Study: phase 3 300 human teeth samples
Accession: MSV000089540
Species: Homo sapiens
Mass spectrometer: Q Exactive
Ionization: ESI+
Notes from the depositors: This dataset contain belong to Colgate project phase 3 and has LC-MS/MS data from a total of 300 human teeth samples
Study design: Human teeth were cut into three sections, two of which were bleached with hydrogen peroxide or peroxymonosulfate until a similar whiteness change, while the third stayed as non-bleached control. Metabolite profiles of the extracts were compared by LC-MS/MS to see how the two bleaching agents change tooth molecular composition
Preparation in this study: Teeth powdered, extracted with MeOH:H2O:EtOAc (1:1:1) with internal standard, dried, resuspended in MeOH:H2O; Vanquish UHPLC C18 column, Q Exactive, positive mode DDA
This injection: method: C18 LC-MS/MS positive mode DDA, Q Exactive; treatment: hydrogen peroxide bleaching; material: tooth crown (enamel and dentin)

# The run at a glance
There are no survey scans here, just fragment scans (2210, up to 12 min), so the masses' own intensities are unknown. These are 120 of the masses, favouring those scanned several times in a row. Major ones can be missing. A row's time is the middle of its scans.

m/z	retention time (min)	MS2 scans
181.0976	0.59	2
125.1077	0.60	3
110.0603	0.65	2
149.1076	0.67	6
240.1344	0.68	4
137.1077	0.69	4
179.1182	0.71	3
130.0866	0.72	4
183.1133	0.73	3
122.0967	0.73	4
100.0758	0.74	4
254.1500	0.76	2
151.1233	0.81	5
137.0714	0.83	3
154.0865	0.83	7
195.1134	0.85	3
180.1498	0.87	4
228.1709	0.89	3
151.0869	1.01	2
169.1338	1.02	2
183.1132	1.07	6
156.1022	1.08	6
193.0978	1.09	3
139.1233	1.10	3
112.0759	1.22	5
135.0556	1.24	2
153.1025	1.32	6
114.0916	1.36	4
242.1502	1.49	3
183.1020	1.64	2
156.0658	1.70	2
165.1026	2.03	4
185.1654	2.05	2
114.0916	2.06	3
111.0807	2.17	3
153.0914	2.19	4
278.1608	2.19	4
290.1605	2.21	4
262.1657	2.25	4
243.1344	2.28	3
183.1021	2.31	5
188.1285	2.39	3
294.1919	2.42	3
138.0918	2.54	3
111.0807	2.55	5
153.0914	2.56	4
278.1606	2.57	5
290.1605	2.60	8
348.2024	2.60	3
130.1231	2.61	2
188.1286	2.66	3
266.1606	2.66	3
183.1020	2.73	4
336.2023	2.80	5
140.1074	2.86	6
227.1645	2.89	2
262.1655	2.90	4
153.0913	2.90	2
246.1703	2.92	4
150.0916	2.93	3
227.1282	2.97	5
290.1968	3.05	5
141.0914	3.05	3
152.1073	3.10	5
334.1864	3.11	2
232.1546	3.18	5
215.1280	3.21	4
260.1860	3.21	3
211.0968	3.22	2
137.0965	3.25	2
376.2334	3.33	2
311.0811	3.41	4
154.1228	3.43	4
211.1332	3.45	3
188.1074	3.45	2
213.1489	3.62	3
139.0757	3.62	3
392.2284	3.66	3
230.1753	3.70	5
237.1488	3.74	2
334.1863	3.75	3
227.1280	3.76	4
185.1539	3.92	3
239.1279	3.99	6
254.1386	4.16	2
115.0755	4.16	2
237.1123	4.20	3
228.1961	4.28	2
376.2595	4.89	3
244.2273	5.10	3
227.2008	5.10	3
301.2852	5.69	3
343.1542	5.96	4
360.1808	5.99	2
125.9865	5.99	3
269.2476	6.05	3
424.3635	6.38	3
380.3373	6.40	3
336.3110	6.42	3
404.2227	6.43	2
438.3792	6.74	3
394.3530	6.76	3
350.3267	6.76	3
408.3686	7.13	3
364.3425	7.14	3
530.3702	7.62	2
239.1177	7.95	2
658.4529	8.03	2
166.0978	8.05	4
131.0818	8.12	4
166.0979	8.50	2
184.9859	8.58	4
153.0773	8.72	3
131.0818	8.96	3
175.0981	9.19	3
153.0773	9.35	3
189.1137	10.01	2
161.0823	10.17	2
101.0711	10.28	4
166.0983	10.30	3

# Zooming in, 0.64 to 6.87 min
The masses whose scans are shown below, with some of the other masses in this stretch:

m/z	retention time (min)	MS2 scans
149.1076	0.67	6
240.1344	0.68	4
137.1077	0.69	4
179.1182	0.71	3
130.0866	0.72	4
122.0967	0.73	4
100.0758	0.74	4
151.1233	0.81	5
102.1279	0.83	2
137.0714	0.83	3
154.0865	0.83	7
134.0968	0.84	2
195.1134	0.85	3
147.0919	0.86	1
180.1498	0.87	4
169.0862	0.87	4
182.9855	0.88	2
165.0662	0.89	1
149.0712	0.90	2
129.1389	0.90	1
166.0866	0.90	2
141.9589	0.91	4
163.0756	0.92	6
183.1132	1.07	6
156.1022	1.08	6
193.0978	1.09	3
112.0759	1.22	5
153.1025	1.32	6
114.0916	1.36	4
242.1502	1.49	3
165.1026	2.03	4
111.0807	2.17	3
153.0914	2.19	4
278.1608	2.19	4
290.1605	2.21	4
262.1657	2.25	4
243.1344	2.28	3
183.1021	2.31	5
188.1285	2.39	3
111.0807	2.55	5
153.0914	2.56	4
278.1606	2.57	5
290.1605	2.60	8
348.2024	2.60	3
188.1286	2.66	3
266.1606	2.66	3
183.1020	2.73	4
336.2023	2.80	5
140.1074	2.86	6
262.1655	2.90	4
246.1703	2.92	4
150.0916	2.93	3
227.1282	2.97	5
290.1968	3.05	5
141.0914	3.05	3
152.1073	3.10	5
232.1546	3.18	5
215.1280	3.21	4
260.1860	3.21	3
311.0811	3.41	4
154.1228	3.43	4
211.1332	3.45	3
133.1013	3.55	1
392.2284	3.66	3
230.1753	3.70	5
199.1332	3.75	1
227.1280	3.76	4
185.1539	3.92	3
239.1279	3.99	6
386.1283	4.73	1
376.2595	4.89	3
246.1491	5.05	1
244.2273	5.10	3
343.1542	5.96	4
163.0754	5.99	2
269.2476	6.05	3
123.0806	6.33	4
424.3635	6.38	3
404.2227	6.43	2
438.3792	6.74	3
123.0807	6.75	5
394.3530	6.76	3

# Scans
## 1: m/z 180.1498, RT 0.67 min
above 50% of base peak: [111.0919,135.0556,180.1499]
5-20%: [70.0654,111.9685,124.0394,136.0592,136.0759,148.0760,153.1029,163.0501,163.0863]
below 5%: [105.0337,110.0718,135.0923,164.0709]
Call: Ion formula probably C10H18N3+.

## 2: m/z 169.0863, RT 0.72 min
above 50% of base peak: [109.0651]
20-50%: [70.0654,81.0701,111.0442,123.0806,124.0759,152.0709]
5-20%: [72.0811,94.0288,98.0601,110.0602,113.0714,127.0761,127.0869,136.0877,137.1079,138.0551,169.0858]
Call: Precursor loses CH2O2 to 123.0806, C2H4O2 to 109.0651. Small ions: 127.0761 C7H11O2+, 113.0714 C5H9N2O+, 109.0651 C7H9O+, 81.0701 C6H9+. Formula: undetermined. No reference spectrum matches.

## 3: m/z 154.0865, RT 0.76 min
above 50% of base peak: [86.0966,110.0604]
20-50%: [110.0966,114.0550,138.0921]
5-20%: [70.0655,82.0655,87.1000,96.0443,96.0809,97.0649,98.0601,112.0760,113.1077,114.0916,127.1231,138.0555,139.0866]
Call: Ion formula probably C8H12NO2+. Confidence 0.89.
Peak assignments: 70.0655 C4H8N+ | 82.0655 C5H8N+ | 96.0443 C5H6NO+ | 96.0809 C6H10N+ | 97.0649 C6H9O+ | 98.0601 C5H8NO+ | 110.0604 C6H8NO+ | 110.0966 C7H12N+ | 112.0760 C6H10NO+ | 114.0550 C5H8NO2+ | 138.0555 C7H8NO2+

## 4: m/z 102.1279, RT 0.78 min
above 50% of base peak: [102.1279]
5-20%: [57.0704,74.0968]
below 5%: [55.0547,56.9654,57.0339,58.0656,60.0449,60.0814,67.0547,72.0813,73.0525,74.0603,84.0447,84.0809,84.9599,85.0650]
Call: [M+H]+ of C6H15N; best candidate, uncertain: Triethylamine, CCN(CC)CC. Confidence 0.68. Class: Organonitrogen compounds.
Candidates for C6H15N [M+H]+, with the chance of each: 68% Triethylamine, CCN(CC)CC | 3% N,N-dimethylbutylamine, CCCCN(C)C | 29% other
Peak assignments: 55.0547 C4H7+ | 57.0704 C4H9+ | 58.0656 C3H8N+ | 60.0814 C3H10N+ | 72.0813 C4H10N+ | 74.0968 C4H12N+ | 102.1279 precursor

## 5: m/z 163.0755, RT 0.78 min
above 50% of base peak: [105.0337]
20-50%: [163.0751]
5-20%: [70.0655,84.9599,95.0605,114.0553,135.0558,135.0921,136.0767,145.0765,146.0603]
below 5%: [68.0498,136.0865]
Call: Small ions: 95.0605 C5H7N2+, 70.0655 C4H8N+. Formula: undetermined. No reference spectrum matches.

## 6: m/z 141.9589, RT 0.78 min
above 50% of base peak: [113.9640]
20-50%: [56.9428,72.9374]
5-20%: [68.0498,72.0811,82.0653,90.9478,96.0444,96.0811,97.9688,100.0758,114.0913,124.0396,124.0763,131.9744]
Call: Probably not a sample metabolite as such: iron adduct ion, FeC3H4NO2+. Confidence 0.97.

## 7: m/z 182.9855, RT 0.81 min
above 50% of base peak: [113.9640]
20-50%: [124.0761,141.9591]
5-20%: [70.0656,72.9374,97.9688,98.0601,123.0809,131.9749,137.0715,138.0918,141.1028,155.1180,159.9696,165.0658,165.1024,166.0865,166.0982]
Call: Probably not a sample metabolite as such: iron adduct ion, FeC5H7N2O2+. Confidence 0.87.

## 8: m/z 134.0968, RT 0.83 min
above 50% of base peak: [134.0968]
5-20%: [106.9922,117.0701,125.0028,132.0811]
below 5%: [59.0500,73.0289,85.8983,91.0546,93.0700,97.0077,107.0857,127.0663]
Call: Ion formula probably C9H12N+. A better scan would help confirm this.

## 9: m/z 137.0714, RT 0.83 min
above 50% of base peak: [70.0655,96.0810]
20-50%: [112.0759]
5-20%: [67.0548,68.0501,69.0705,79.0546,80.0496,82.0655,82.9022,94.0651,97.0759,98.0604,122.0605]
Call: Ion formula probably C7H9N2O+. Confidence 0.54.
Candidates for C7H10N2O2 [M+H-H2O]+, with the chance of each: 27% Cyclo-prolylglycine, O=C1NCC(=O)N2CCCC12 | 73% other
Peak assignments: 67.0548 C5H7+ | 68.0501 C4H6N+ | 69.0705 C5H9+ | 70.0655 C4H8N+ | 79.0546 C6H7+ | 80.0496 C5H6N+ | 82.0655 C5H8N+ | 94.0651 C6H8N+ | 98.0604 C5H8NO+

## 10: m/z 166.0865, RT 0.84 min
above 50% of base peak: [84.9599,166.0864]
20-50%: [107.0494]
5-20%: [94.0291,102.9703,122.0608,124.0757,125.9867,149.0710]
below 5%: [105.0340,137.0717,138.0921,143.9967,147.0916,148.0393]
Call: Ion formula probably C9H12NO2+.

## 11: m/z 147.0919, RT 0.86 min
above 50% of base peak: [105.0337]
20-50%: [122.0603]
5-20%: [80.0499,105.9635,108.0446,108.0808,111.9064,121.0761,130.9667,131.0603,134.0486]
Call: Ion formula probably C9H11N2+. Much of the strong signal is not assigned to this ion.

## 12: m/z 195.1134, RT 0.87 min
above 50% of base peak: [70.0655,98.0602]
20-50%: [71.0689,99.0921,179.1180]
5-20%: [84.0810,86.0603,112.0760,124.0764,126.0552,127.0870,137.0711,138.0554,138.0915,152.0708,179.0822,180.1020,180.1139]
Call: Ion formula probably C10H15N2O2+. Confidence 0.80.
Peak assignments: 70.0655 C4H8N+ | 84.0810 C5H10N+ | 86.0603 C4H8NO+ | 98.0602 C5H8NO+ | 99.0921 C5H11N2+ | 112.0760 C6H10NO+ | 124.0764 C7H10NO+ | 126.0552 C6H8NO2+ | 127.0870 C6H11N2O+ | 137.0711 C7H9N2O+ | 138.0554 C7H8NO2+ | 138.0915 C8H12NO+ | 152.0708 C8H10NO2+ | 179.0822 C9H11N2O2+

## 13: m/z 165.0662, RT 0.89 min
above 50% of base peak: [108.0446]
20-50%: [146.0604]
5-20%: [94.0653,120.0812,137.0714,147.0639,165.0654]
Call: Ion C8H9N2O2+, likely [M+H]+ of C8H8N2O2; structure open. Confidence 0.75.
Peak assignments: 94.0653 C6H8N+ | 108.0446 C6H6NO+ | 137.0714 C7H9N2O+ | 165.0654 precursor

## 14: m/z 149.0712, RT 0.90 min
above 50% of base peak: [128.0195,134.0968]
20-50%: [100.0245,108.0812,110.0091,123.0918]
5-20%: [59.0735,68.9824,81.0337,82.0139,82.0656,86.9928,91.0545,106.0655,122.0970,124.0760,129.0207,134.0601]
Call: Ion formula C8H9N2O+; adduct and structure open. A better scan would help confirm this. Much of the strong signal is not assigned to this ion.

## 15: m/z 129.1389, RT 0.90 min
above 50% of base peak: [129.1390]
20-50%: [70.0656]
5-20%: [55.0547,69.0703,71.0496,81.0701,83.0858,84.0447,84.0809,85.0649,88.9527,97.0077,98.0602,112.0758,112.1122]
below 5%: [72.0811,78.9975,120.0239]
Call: Ion C7H17N2+, likely [M+H]+ of C7H16N2; structure open. Confidence 0.87.
Peak assignments: 55.0547 C4H7+ | 69.0703 C5H9+ | 70.0656 C4H8N+ | 72.0811 C4H10N+ | 83.0858 C6H11+ | 84.0809 C5H10N+ | 112.1122 C7H14N+ | 129.1390 precursor

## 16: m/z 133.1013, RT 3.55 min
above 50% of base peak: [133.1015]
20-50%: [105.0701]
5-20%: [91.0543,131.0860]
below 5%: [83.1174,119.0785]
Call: Ion formula C10H13+; adduct and structure open. Confidence 1.00.
Peak assignments: 91.0543 C7H7+ | 105.0701 C8H9+ | 133.1015 precursor

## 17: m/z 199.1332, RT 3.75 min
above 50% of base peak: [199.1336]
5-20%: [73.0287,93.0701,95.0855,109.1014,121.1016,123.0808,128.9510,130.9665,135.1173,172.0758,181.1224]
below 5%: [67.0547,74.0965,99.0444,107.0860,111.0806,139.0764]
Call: Ion formula C11H19O3+; adduct and structure open. Confidence 1.00.
Peak assignments: 67.0547 C5H7+ | 73.0287 C3H5O2+ | 93.0701 C7H9+ | 95.0855 C7H11+ | 99.0444 C5H7O2+ | 107.0860 C8H11+ | 109.1014 C8H13+ | 111.0806 C7H11O+ | 121.1016 C9H13+ | 123.0808 C8H11O+ | 135.1173 C10H15+ | 139.0764 C8H11O2+ | 181.1224 C11H17O2+ | 199.1336 precursor

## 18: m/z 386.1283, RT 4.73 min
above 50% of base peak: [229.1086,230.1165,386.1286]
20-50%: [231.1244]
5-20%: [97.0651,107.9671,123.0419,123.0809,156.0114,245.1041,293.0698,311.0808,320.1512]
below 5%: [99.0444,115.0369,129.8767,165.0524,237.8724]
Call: Ion C18H20N5O3S+, likely [M+H]+ of C18H19N5O3S; structure open. Confidence 0.96. Class: Benzene and substituted derivatives.
Candidates for C18H19N5O3S [M+H]+, with the chance of each: 11% Nc1ccc(S(=O)(=O)Nc2nc3ccccc3nc2N2CCOCC2)cc1 | 89% other
Peak assignments: 97.0651 C6H9O+ | 99.0444 C5H7O2+ | 123.0809 C8H11O+ | 156.0114 C6H6NO2S+ | 229.1086 C12H13N4O+ | 230.1165 C12H14N4O+• | 231.1244 C12H15N4O+ | 245.1041 C12H13N4O2+ | 293.0698 C12H13N4O3S+ | 320.1512 C18H18N5O+ | 386.1286 precursor

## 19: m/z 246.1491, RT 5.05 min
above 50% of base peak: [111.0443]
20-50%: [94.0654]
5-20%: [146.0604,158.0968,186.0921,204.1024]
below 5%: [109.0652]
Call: Ion C15H20NO2+, likely [M+H]+ of C15H19NO2; structure open. Confidence 0.82.
Peak assignments: 94.0654 C6H8N+ | 109.0652 C7H9O+ | 111.0443 C6H7O2+ | 146.0604 C9H8NO+ | 158.0968 C11H12N+ | 186.0921 C12H12NO+ | 204.1024 C12H14NO2+

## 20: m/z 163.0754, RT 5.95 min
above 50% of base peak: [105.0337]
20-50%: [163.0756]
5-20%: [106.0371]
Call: Ion formula C10H11O2+; adduct and structure open. Possibly formed in the source. Confidence 1.00.
Peak assignments: 105.0337 C7H5O+ | 163.0756 precursor

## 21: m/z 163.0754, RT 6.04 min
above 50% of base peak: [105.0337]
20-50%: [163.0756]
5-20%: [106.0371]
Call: Ion formula C10H11O2+; adduct and structure open. Possibly formed in the source. Confidence 1.00.
Peak assignments: 105.0337 C7H5O+ | 163.0756 precursor

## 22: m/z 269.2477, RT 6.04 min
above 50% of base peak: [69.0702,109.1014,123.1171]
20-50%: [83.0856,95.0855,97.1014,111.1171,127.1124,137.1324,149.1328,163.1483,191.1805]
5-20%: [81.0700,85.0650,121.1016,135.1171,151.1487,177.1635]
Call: Ion formula C17H33O2+; adduct and structure open. Confidence 1.00.
Peak assignments: 69.0702 C5H9+ | 81.0700 C6H9+ | 83.0856 C6H11+ | 85.0650 C5H9O+ | 95.0855 C7H11+ | 97.1014 C7H13+ | 109.1014 C8H13+ | 111.1171 C8H15+ | 121.1016 C9H13+ | 123.1171 C9H15+ | 127.1124 C8H15O+ | 135.1171 C10H15+ | 137.1324 C10H17+ | 151.1487 C11H19+ | 191.1805 C14H23+

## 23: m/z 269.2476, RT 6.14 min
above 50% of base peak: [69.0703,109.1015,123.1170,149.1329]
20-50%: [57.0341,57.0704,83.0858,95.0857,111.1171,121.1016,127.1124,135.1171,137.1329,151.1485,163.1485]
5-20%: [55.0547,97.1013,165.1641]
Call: Ion C17H33O2+, likely [M+H]+ of C17H32O2; structure open. Confidence 0.85.
Candidates for C17H32O2 [M+H]+, with the chance of each: 16% CC(O)CC1C(C)(O)CCC2C(C)(C)CCCC21C | 84% other
Peak assignments: 55.0547 C4H7+ | 57.0341 C3H5O+ | 57.0704 C4H9+ | 69.0703 C5H9+ | 83.0858 C6H11+ | 95.0857 C7H11+ | 97.1013 C7H13+ | 109.1015 C8H13+ | 111.1171 C8H15+ | 121.1016 C9H13+ | 123.1170 C9H15+ | 127.1124 C8H15O+ | 135.1171 C10H15+ | 137.1329 C10H17+ | 151.1485 C11H19+ | 165.1641 C12H21+

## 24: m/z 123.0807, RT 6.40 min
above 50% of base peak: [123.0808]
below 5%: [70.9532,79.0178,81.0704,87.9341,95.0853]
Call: Ion formula C8H11O+; adduct and structure open. Possibly formed in the source. Confidence 0.99.
Peak assignments: 79.0178 C5H3O+ | 81.0704 C6H9+ | 95.0853 C7H11+ | 123.0808 precursor

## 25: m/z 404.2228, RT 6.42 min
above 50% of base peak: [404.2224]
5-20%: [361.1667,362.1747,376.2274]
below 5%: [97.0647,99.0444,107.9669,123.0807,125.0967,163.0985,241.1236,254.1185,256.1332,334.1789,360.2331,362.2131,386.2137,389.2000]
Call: Ion formula C26H30NO3+; adduct and structure open. Confidence 0.99.
Peak assignments: 97.0647 C6H9O+ | 99.0444 C5H7O2+ | 123.0807 C8H11O+ | 125.0967 C8H13O+ | 163.0985 C10H13NO+• | 241.1236 C16H17O2+ | 254.1185 C16H16NO2+ | 256.1332 C16H18NO2+ | 360.2331 C25H30NO+ | 361.1667 C23H23NO3+• | 362.1747 C23H24NO3+ | 362.2131 C24H28NO2+ | 376.2274 C25H30NO2+ | 386.2137 C26H28NO2+ | 389.2000 C25H27NO3+• | 404.2224 precursor

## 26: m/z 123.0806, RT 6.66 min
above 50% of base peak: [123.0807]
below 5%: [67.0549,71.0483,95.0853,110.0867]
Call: Ion formula C8H11O+; adduct and structure open. Confidence 0.99.
Candidates for C8H10O [M+H]+, with the chance of each: 9% 7-methylbicyclo[3.2.0]hept-3-en-6-one, CC1C(=O)C2C=CCC12 | 4% 2,3-dimethylidenehex-4-enal, C=C(C=O)C(=C)C=CC | 87% other
Peak assignments: 67.0549 C5H7+ | 95.0853 C7H11+ | 123.0807 precursor

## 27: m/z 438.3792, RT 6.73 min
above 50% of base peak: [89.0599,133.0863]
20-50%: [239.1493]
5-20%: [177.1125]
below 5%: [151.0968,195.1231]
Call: Ion C23H52NO6+, likely [M+NH4]+ of C23H48O6; structure open. Confidence 0.90. Class: Organooxygen compounds.
Candidates for C23H48O6 [M+NH4]+, with the chance of each: 13% 2-[2-[2-[2-(2-tridecoxyethoxy)ethoxy]ethoxy]ethoxy]ethanol, CCCCCCCCCCCCCOCCOCCOCCOCCOCCO | 8% CCCCCCCCCCCC(C)OCCOCCOCCOCCOCCO (in silico) | 3% CCCCCCCC(CCCCC)OCCOCCOCCOCCOCCO | 76% other
Peak assignments: 151.0968 C6H15O4+ | 195.1231 C8H19O5+ | 239.1493 C10H23O6+

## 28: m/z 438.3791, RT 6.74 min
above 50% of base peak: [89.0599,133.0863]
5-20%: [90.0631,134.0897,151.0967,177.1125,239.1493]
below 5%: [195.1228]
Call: Ion C23H52NO6+, likely [M+NH4]+ of C23H48O6; structure open. Confidence 0.90. Class: Organooxygen compounds.
Candidates for C23H48O6 [M+NH4]+, with the chance of each: 13% 2-[2-[2-[2-(2-tridecoxyethoxy)ethoxy]ethoxy]ethoxy]ethanol, CCCCCCCCCCCCCOCCOCCOCCOCCOCCO | 8% CCCCCCCCCCCC(C)OCCOCCOCCOCCOCCO (in silico) | 3% CCCCCCCC(CCCCC)OCCOCCOCCOCCOCCO | 76% other
Peak assignments: 151.0967 C6H15O4+ | 195.1228 C8H19O5+ | 239.1493 C10H23O6+

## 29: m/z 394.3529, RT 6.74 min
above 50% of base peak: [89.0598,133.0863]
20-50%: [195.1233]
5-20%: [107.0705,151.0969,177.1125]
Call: Ion C21H48NO5+, likely [M+NH4]+ of C21H44O5; structure open. Confidence 0.98. Class: Organooxygen compounds.
Candidates for C21H44O5 [M+NH4]+, with the chance of each: 13% 2-[2-[2-(2-tridecoxyethoxy)ethoxy]ethoxy]ethanol, CCCCCCCCCCCCCOCCOCCOCCOCCO | 6% 2-[2-[2-(2-tridecan-7-yloxyethoxy)ethoxy]ethoxy]ethanol, CCCCCCC(CCCCCC)OCCOCCOCCOCCO | 4% CCCCCCCCCCCC(C)OCCOCCOCCOCCO (in silico) | 77% other
Peak assignments: 107.0705 C4H11O3+ | 151.0969 C6H15O4+ | 195.1233 C8H19O5+

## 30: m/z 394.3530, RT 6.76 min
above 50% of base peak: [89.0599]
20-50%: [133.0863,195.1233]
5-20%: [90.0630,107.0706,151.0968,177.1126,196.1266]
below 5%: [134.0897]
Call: Ion C21H48NO5+, likely [M+NH4]+ of C21H44O5; structure open. Confidence 0.98. Class: Organooxygen compounds.
Candidates for C21H44O5 [M+NH4]+, with the chance of each: 13% 2-[2-[2-(2-tridecoxyethoxy)ethoxy]ethoxy]ethanol, CCCCCCCCCCCCCOCCOCCOCCOCCO | 6% 2-[2-[2-(2-tridecan-7-yloxyethoxy)ethoxy]ethoxy]ethanol, CCCCCCC(CCCCCC)OCCOCCOCCOCCO | 4% CCCCCCCCCCCC(C)OCCOCCOCCOCCO (in silico) | 77% other
Peak assignments: 107.0706 C4H11O3+ | 151.0968 C6H15O4+ | 195.1233 C8H19O5+

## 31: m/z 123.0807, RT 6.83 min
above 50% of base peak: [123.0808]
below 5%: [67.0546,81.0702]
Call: Ion formula C8H11O+; adduct and structure open. Confidence 0.99.
Peak assignments: 67.0546 C5H7+ | 81.0702 C6H9+ | 123.0808 precursor

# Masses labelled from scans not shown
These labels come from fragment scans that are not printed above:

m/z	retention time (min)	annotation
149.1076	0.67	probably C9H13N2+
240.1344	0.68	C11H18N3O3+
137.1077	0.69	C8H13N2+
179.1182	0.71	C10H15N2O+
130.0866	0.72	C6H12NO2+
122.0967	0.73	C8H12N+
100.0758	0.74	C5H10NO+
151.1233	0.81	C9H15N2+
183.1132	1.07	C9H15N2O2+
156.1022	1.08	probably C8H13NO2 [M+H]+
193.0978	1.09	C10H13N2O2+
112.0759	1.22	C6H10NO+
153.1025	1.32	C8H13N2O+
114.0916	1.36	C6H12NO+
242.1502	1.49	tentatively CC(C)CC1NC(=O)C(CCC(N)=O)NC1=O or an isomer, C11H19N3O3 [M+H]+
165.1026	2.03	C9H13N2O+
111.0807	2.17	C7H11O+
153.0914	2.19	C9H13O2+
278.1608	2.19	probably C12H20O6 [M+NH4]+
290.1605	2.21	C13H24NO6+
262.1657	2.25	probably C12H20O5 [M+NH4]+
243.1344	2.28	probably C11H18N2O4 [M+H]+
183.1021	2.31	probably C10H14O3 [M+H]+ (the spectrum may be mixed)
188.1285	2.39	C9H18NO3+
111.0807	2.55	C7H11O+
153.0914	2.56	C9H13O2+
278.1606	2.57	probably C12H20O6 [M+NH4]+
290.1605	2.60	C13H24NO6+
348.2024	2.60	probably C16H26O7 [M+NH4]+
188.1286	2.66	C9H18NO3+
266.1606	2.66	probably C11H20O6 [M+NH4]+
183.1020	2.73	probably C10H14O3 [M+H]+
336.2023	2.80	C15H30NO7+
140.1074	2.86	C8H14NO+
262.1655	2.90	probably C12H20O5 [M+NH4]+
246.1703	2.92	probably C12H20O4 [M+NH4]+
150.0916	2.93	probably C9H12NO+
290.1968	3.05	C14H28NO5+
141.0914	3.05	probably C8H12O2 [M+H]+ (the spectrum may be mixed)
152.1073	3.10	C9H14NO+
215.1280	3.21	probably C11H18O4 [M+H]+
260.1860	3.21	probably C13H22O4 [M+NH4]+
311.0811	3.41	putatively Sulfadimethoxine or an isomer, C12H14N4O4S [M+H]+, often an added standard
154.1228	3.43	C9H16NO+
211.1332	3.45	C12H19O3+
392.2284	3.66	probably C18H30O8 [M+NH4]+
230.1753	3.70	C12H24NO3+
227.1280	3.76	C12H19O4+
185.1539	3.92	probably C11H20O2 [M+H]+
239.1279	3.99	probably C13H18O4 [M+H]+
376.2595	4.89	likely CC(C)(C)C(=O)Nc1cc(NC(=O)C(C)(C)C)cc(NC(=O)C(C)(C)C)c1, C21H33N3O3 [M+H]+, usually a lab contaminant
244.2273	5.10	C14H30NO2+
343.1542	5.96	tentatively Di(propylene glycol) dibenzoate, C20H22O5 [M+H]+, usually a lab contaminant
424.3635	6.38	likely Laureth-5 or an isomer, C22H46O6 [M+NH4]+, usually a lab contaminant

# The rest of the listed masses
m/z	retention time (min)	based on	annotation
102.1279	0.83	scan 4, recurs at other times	tentatively Triethylamine, C6H15N [M+H]+, usually a lab contaminant (perhaps background, or a peak's tail)
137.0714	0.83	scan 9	tentatively C7H9N2O+
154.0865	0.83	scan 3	tentatively C8H12NO2+
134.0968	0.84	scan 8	tentatively C9H12N+
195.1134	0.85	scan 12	tentatively C10H15N2O2+
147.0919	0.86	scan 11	tentatively C9H11N2+ (the spectrum may be mixed)
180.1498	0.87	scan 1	tentatively C10H18N3+
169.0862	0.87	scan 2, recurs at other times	not assigned (perhaps background, or a peak's tail)
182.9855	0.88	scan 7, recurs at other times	probably an iron adduct ion (perhaps background, or a peak's tail)
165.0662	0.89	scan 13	probably C8H8N2O2 [M+H]+
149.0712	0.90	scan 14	probably C8H9N2O+ (the spectrum may be mixed)
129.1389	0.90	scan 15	probably C7H16N2 [M+H]+
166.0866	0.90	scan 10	tentatively C9H12NO2+
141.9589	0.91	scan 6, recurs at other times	probably an iron adduct ion (perhaps background, or a peak's tail)
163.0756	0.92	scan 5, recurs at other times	not assigned (perhaps background, or a peak's tail)
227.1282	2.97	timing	probably [M+H-H2O]+ of the molecule that gives 262.1655 (C12H20O5)
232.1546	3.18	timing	probably [M+NH4]+ of the molecule that gives 215.1280 (C11H18O4)
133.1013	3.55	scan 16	C10H13+
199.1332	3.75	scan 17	C11H19O3+
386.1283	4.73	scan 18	probably C18H19N5O3S [M+H]+
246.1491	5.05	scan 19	probably C15H19NO2 [M+H]+
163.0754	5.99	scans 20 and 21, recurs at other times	C10H11O2+ (perhaps background, or a peak's tail)
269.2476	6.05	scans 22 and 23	probably C17H32O2 [M+H]+
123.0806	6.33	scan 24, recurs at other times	C8H11O+ (perhaps background, or a peak's tail)
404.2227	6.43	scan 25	C26H30NO3+
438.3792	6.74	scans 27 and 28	probably C23H48O6 [M+NH4]+
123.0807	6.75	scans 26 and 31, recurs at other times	C8H11O+ (perhaps background, or a peak's tail)
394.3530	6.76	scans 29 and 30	probably C21H44O5 [M+NH4]+

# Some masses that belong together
- At 2.90 min, 2 masses probably come from one molecule, C12H20O5: 262.1655 [M+NH4]+ and 227.1282 [M+H-H2O]+.
- At 3.21 min, 2 masses probably come from one molecule, C11H18O4: 215.1280 [M+H]+ and 232.1546 [M+NH4]+.